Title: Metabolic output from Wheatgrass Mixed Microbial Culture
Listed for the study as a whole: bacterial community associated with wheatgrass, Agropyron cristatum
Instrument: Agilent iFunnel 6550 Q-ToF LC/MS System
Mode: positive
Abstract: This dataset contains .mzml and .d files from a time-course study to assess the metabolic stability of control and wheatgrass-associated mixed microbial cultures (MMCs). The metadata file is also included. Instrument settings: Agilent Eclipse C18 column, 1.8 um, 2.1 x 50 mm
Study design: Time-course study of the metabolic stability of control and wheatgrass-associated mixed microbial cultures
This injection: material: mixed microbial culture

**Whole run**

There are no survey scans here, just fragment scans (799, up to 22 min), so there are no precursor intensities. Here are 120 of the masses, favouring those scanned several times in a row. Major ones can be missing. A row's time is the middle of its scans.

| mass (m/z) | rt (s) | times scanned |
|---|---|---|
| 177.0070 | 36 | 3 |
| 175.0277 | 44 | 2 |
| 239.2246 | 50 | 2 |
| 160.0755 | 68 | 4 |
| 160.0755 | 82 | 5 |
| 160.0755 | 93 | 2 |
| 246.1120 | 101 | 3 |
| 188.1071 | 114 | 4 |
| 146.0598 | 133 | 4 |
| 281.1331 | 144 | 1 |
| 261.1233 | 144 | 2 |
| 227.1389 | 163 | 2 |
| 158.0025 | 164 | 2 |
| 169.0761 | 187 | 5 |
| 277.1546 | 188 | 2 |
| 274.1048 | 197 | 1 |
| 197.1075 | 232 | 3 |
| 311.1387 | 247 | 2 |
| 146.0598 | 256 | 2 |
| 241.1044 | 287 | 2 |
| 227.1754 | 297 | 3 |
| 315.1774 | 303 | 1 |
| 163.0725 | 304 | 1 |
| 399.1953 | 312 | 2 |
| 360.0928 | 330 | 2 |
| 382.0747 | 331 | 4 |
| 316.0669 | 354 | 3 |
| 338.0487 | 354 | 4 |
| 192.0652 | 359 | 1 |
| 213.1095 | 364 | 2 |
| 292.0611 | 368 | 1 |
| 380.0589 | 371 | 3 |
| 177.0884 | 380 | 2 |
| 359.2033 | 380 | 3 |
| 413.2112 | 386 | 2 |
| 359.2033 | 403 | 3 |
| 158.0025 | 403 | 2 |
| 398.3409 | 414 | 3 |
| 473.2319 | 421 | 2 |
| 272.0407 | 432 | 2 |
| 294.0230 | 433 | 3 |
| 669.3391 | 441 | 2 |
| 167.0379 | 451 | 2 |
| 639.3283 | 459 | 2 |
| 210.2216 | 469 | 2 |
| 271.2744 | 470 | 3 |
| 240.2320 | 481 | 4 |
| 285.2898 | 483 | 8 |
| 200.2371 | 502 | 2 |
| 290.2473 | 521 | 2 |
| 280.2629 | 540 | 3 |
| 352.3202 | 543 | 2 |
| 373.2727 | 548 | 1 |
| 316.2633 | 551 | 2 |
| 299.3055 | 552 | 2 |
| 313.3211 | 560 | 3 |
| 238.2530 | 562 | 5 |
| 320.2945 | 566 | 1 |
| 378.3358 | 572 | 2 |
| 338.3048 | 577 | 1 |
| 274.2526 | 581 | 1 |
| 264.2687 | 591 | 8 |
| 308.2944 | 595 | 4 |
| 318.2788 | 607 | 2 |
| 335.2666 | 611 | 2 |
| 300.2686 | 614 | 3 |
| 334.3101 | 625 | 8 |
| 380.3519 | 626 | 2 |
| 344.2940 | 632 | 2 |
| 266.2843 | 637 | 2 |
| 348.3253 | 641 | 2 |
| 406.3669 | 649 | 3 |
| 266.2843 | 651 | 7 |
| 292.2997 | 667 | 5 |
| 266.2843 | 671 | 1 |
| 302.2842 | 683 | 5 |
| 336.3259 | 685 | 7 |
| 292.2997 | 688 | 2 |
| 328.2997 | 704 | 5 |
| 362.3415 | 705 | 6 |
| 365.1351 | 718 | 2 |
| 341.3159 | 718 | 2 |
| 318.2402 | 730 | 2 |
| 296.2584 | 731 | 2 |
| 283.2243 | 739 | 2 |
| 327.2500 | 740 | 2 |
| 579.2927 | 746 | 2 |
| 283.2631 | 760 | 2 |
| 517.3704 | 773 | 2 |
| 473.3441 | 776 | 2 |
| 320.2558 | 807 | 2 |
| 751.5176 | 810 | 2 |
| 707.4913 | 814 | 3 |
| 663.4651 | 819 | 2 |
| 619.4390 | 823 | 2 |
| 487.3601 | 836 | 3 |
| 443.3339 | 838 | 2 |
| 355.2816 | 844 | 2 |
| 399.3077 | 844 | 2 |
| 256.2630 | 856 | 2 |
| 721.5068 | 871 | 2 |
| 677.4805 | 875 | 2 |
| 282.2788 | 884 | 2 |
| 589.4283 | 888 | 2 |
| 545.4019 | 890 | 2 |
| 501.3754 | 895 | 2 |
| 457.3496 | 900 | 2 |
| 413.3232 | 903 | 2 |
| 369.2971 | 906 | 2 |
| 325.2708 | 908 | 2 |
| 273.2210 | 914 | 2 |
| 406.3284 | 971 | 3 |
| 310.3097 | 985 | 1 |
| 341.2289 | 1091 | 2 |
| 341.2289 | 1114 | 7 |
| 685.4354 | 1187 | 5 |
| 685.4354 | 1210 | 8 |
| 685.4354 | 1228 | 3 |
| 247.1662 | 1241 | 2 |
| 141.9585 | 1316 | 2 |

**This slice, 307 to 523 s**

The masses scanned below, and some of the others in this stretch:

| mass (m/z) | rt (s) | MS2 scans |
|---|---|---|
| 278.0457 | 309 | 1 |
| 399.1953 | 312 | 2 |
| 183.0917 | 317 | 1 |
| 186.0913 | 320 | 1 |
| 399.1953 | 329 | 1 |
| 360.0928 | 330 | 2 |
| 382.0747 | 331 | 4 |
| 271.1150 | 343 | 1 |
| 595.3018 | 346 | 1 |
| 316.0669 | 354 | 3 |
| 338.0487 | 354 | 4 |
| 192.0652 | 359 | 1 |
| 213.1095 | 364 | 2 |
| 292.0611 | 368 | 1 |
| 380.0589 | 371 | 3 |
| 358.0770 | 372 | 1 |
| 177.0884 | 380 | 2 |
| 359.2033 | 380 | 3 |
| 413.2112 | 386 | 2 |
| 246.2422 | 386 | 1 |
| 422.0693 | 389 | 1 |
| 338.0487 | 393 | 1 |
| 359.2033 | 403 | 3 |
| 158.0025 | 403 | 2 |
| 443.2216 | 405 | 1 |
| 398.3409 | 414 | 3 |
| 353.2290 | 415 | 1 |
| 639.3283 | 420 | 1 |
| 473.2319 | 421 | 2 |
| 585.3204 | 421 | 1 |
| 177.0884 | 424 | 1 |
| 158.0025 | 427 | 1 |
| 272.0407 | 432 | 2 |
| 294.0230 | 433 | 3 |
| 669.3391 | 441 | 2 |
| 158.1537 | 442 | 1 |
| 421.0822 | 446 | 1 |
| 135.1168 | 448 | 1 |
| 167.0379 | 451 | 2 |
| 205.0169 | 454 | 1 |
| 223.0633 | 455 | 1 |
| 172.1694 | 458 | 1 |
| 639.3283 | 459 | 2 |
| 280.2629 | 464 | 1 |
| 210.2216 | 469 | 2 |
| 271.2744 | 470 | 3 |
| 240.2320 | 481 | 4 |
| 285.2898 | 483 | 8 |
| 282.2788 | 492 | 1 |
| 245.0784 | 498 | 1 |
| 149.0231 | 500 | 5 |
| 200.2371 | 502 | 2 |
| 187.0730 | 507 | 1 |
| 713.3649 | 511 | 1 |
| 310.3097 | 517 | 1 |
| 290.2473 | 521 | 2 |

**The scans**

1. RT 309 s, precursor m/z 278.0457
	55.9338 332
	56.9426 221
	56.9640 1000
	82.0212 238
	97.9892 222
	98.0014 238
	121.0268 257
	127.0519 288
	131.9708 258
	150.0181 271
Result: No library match. No confident formula.

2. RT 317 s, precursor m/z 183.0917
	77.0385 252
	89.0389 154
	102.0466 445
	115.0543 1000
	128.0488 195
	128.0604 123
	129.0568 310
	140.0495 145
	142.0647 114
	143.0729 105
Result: Likely formula C12H10N2 ([M+H]+, ion C12H11N2+). Estimated probability 0.96.
Peak formulas, by exact mass: 143.0729 = C10H9N+•; 142.0647 = C10H8N+; 140.0495 = C10H6N+; 129.0568 = C9H7N+•; 128.0488 = C9H6N+; 115.0543 = C9H7+; 102.0466 = C8H6+•; 89.0389 = C7H5+; 77.0385 = C6H5+

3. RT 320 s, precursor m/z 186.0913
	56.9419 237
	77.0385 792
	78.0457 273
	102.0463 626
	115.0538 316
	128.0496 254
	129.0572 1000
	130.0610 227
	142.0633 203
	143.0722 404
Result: Likely formula C12H11NO ([M+H]+, ion C12H12NO+). Estimated probability 0.98.
Peak formulas, by exact mass: 143.0722 = C10H9N+•; 129.0572 = C9H7N+•; 128.0496 = C9H6N+; 115.0538 = C9H7+; 102.0463 = C8H6+•; 78.0457 = C6H6+•; 77.0385 = C6H5+

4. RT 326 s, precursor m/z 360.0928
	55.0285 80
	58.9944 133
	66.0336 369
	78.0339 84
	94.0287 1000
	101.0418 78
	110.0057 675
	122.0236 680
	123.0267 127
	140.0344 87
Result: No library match. No confident formula. Small ions: 140.0344 C6H6NO3+, 94.0287 C5H4NO+, 78.0339 C5H4N+, 66.0336 C4H4N+, 55.0285 C2H3N2+.

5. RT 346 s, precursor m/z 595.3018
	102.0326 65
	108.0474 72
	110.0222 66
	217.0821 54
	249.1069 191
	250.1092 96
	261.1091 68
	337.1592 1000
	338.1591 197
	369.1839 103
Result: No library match. Ranked ion formulas (unconfirmed): C28H48N2NaO8S+, score 0.13.

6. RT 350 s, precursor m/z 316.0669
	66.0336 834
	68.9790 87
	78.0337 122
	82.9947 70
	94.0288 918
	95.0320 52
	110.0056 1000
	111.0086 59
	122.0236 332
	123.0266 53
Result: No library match. Ranked ion formulas (unconfirmed): C13H18NO4S2+, score 0.10. Small ions: 94.0288 C5H4NO+, 78.0337 C5H4N+, 66.0336 C4H4N+.

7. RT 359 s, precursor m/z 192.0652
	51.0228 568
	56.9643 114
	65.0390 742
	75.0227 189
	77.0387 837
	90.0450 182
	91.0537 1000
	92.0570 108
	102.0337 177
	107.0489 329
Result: Likely formula C10H9NO3 ([M+H]+, ion C10H10NO3+). Estimated probability 0.90.
Peak formulas, by exact mass: 107.0489 = C7H7O+; 102.0337 = C7H4N+; 91.0537 = C7H7+; 77.0387 = C6H5+; 65.0390 = C5H5+; 51.0228 = C4H3+
Possible structures for C10H9NO3 [M+H]+ (probability): 5-hydroxyindole-3-acetic acid, O=C(O)Cc1c[nH]c2ccc(O)cc12 0.26; NCC(=O)c1ccc2c(c1)OC=CO2 (in silico) 0.03; 4-methoxyiminochromen-2-one, CON=C1CC(=O)Oc2ccccc21 0.03; none of these 0.68

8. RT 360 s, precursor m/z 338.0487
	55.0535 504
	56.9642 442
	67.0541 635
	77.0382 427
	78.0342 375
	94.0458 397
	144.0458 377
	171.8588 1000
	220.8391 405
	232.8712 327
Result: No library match. No confident formula. Small ions: 78.0342 C5H4N+, 77.0382 C6H5+, 67.0541 C5H7+, 55.0535 C4H7+.

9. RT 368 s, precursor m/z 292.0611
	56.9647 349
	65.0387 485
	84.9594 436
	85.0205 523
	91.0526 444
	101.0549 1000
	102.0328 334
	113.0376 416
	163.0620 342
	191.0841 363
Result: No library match. No confident formula. Small ions: 65.0387 C5H5+.

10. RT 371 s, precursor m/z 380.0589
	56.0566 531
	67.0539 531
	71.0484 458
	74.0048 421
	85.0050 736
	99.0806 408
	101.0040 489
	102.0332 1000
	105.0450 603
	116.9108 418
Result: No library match. No confident formula. Small ions: 105.0450 C6H5N2+, 102.0332 C7H4N+, 99.0806 C6H11O+, 67.0539 C5H7+.

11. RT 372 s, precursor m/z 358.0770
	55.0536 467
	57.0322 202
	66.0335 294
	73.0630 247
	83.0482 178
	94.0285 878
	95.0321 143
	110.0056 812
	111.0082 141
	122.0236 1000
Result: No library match. Ranked ion formulas (unconfirmed): C16H18FKN3OS+, score 0.61. The first would be C16H18FN3OS as [M+K]+. Under C16H18FKN3OS+: assigned ions: 110.0056 C5H4NS+, 94.0285 C5H4NO+, 83.0482 C5H7O+, 66.0335 C4H4N+, 55.0536 C4H7+.

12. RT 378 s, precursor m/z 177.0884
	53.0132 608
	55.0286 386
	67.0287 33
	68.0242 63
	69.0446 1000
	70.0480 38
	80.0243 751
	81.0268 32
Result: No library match. Ranked ion formulas (unconfirmed): C7H9N6+, score 0.78. The first would be C7H8N6 as [M+H]+. Under C7H9N6+: assigned product ions: 80.0243 C3H2N3+, 69.0446 C3H5N2+, 55.0286 C2H3N2+, 53.0132 C2HN2+.

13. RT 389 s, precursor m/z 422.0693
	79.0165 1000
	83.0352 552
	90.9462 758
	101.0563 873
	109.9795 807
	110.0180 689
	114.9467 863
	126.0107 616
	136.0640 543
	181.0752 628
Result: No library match. No confident formula.

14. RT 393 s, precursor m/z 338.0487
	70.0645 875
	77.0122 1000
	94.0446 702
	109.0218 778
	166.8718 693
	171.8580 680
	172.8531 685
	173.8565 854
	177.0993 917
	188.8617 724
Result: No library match. No confident formula. Small ions: 70.0645 C4H8N+.

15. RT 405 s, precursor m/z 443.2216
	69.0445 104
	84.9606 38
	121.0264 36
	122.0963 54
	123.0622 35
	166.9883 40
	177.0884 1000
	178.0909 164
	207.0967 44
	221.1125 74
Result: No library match. No confident formula. Small ions: 122.0963 C8H12N+, 69.0445 C3H5N2+.

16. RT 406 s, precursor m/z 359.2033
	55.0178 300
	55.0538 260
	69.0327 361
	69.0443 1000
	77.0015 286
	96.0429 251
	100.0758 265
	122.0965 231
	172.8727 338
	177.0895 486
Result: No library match. No confident formula. Small ions: 122.0965 C8H12N+, 100.0758 C5H10NO+, 69.0443 C3H5N2+, 55.0538 C4H7+, 55.0178 C3H3O+.

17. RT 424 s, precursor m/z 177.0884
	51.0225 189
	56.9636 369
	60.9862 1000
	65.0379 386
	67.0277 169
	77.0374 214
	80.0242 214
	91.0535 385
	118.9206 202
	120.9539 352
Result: Ion formula probably C9H14NaO2+. Some main peaks are unassigned, so the spectrum may be mixed.

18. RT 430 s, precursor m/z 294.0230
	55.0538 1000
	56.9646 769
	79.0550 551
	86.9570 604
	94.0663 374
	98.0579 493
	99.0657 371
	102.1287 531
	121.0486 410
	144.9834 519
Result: Composition C11H13NNaO3S2+; not identified further. This ion alone may not settle the call.

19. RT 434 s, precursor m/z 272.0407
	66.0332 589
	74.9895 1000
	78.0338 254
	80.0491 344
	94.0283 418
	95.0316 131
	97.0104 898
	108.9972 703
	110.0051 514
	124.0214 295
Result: Likely formula C11H13NO3S2 ([M+H]+, ion C11H14NO3S2+). Estimated probability 0.95.
Peak formulas, by exact mass: 124.0214 = C6H6NS+; 110.0051 = C5H4NS+; 108.9972 = C5H3NS+•; 97.0104 = C5H5S+; 94.0283 = C5H4NO+; 80.0491 = C5H6N+; 78.0338 = C5H4N+; 74.9895 = C2H3OS+; 66.0332 = C4H4N+

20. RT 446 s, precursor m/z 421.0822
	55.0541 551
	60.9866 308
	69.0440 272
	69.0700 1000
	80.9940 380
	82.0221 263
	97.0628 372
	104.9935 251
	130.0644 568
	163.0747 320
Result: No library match. No confident formula. Small ions: 130.0644 C9H8N+, 69.0700 C5H9+, 69.0440 C3H5N2+, 55.0541 C4H7+.

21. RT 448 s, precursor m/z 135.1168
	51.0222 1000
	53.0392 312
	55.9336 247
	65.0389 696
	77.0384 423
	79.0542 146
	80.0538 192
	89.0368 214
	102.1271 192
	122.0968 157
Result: Composition C10H15+; not identified further. Estimated probability 0.99.
Peak formulas, by exact mass: 79.0542 = C6H7+; 77.0384 = C6H5+; 65.0389 = C5H5+; 53.0392 = C4H5+; 51.0222 = C4H3+

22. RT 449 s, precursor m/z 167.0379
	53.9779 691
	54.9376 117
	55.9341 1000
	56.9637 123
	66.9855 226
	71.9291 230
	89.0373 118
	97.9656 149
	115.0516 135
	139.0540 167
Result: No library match. No confident formula.

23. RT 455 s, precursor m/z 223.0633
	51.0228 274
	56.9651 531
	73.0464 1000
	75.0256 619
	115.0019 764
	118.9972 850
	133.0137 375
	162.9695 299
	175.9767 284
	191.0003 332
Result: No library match. No confident formula. Small ions: 51.0228 C4H3+.

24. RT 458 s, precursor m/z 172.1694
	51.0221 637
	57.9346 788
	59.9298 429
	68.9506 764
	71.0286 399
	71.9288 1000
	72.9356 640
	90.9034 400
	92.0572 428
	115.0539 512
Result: Ion formula probably C10H22NO+. Some main peaks are unassigned, so the spectrum may be mixed.

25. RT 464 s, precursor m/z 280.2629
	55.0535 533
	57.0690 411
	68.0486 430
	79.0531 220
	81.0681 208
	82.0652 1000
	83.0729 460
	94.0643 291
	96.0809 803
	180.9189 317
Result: Ion formula probably C18H34NO+. Estimated probability 0.79.
Peak formulas, by exact mass: 96.0809 = C6H10N+; 94.0643 = C6H8N+; 82.0652 = C5H8N+; 68.0486 = C4H6N+; 57.0690 = C4H9+; 55.0535 = C4H7+

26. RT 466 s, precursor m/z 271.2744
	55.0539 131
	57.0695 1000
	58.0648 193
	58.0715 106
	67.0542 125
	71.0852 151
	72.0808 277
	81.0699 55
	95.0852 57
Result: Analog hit: N-[3-(Dimethylamino)propyl]dodecanamide | CCCCCCCCCCCC(=O)NCCCN(C)C | [M+H]+ | delta -14.0157 | -CH2. Formula C16H34N2O, [M+H]+. Reads as one CH2 fewer (demethylated form or lower homolog). The scaffold is a hypothesis.
Peak formulas, by exact mass: 95.0852 = C7H11+; 81.0699 = C6H9+; 72.0808 = C4H10N+; 71.0852 = C5H11+; 67.0542 = C5H7+; 58.0648 = C3H8N+; 57.0695 = C4H9+; 55.0539 = C4H7+

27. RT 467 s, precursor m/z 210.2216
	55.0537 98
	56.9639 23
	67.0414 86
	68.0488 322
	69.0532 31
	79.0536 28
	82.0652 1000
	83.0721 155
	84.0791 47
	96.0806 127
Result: Composition C14H28N+; not identified further. Estimated probability 0.99.
Peak formulas, by exact mass: 96.0806 = C6H10N+; 82.0652 = C5H8N+; 68.0488 = C4H6N+; 55.0537 = C4H7+

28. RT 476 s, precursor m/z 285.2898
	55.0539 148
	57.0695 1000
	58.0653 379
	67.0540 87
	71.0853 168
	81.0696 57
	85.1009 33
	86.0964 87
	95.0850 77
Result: Likely formula C17H36N2O ([M+H]+, ion C17H37N2O+). Estimated probability 0.97. Class: Fatty Acyls.
Peak formulas, by exact mass: 95.0850 = C7H11+; 86.0964 = C5H12N+; 81.0696 = C6H9+; 71.0853 = C5H11+; 67.0540 = C5H7+; 58.0653 = C3H8N+; 57.0695 = C4H9+; 55.0539 = C4H7+
Possible structures for C17H36N2O [M+H]+ (probability): N-[3-(Dimethylamino)propyl]dodecanamide, CCCCCCCCCCCC(=O)NCCCN(C)C 0.20; none of these 0.80

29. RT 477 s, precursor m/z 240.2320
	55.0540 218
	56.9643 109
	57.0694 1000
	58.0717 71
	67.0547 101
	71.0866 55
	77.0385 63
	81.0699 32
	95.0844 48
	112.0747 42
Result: Composition C15H30NO+; not identified further. Estimated probability 1.00.
Peak formulas, by exact mass: 112.0747 = C6H10NO+; 77.0385 = C6H5+; 67.0547 = C5H7+; 57.0694 = C4H9+; 55.0540 = C4H7+

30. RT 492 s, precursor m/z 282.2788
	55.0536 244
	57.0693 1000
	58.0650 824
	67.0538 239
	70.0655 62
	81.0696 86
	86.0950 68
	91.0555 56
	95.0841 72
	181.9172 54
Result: Likely formula C18H35NO ([M+H]+, ion C18H36NO+). Estimated probability 0.83.
Peak formulas, by exact mass: 81.0696 = C6H9+; 70.0655 = C4H8N+; 67.0538 = C5H7+; 58.0650 = C3H8N+; 57.0693 = C4H9+; 55.0536 = C4H7+

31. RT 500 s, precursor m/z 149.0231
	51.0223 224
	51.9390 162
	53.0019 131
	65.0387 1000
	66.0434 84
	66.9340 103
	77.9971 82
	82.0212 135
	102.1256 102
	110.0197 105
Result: Composition C8H5O3+; not identified further. Estimated probability 0.96.
Peak formulas, by exact mass: 65.0387 = C5H5+; 53.0019 = C3HO+; 51.0223 = C4H3+

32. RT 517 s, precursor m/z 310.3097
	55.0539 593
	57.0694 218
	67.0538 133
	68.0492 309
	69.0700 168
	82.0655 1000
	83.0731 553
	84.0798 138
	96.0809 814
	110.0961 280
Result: Likely formula C20H39NO ([M+H]+, ion C20H40NO+). Estimated probability 0.91.
Peak formulas, by exact mass: 110.0961 = C7H12N+; 96.0809 = C6H10N+; 84.0798 = C5H10N+; 82.0655 = C5H8N+; 69.0700 = C5H9+; 68.0492 = C4H6N+; 67.0538 = C5H7+; 57.0694 = C4H9+; 55.0539 = C4H7+

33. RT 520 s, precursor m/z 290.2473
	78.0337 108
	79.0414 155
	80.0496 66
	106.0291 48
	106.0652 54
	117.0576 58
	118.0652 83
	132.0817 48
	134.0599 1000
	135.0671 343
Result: Ion formula probably C19H32NO+. Estimated probability 0.58.
Peak formulas, by exact mass: 135.0671 = C8H9NO+•; 134.0599 = C8H8NO+; 132.0817 = C9H10N+; 118.0652 = C8H8N+; 106.0652 = C7H8N+; 106.0291 = C6H4NO+; 80.0496 = C5H6N+; 79.0414 = C5H5N+•; 78.0337 = C5H4N+

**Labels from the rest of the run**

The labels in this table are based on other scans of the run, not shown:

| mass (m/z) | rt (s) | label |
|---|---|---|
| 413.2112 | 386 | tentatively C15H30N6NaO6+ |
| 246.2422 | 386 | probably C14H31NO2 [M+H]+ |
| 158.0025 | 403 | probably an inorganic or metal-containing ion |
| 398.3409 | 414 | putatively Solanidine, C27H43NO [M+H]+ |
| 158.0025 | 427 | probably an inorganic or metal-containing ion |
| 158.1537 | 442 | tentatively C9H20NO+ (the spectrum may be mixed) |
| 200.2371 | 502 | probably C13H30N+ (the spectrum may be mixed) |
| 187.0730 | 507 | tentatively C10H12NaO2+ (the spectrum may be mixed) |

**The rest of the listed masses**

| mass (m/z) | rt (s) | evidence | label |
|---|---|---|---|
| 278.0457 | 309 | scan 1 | unlabelled |
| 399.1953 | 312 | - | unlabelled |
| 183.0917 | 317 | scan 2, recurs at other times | probably C12H10N2 [M+H]+ (perhaps background, or a peak's tail) |
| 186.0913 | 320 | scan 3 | probably C12H11NO [M+H]+ |
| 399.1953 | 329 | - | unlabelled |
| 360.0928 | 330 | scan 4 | unlabelled |
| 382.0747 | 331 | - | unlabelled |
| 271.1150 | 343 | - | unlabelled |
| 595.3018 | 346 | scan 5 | unlabelled |
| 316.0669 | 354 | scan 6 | unlabelled |
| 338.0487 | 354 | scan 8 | unlabelled |
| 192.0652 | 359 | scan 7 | probably C10H9NO3 [M+H]+ |
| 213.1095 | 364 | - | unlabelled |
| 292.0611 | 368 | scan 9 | unlabelled |
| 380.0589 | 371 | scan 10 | unlabelled |
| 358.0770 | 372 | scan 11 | unlabelled |
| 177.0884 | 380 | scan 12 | unlabelled |
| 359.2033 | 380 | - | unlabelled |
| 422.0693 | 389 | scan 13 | unlabelled |
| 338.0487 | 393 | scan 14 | unlabelled |
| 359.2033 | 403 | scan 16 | unlabelled |
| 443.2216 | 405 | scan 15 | unlabelled |
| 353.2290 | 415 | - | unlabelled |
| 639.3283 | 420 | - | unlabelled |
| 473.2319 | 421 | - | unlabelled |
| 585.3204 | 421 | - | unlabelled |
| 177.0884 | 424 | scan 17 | tentatively C9H14NaO2+ (the spectrum may be mixed) |
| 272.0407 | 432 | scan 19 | probably C11H13NO3S2 [M+H]+ |
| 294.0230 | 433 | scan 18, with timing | probably [M+Na]+ of the molecule that gives 272.0407 (C11H13NO3S2) |
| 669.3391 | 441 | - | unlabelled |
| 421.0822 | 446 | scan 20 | unlabelled |
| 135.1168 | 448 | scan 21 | C10H15+ |
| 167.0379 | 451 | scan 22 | unlabelled |
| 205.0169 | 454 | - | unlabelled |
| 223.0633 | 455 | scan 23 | unlabelled |
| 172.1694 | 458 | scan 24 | tentatively C10H22NO+ (the spectrum may be mixed) |
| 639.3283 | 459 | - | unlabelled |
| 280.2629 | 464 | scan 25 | tentatively C18H34NO+ |
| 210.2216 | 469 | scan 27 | C14H28N+ |
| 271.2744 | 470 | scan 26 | probably C16H34N2O [M+H]+ |
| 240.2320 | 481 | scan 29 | C15H30NO+ |
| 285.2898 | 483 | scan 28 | probably C17H36N2O [M+H]+ |
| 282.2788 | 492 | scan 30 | probably C18H35NO [M+H]+ |
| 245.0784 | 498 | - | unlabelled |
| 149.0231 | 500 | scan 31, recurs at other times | C8H5O3+ (perhaps background, or a peak's tail) |
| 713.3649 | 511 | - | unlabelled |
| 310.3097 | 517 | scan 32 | probably C20H39NO [M+H]+ |
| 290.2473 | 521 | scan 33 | tentatively C19H32NO+ |

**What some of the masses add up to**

- At 432 s, 2 masses probably come from one molecule, C11H13NO3S2: 272.0407 [M+H]+ and 294.0230 [M+Na]+.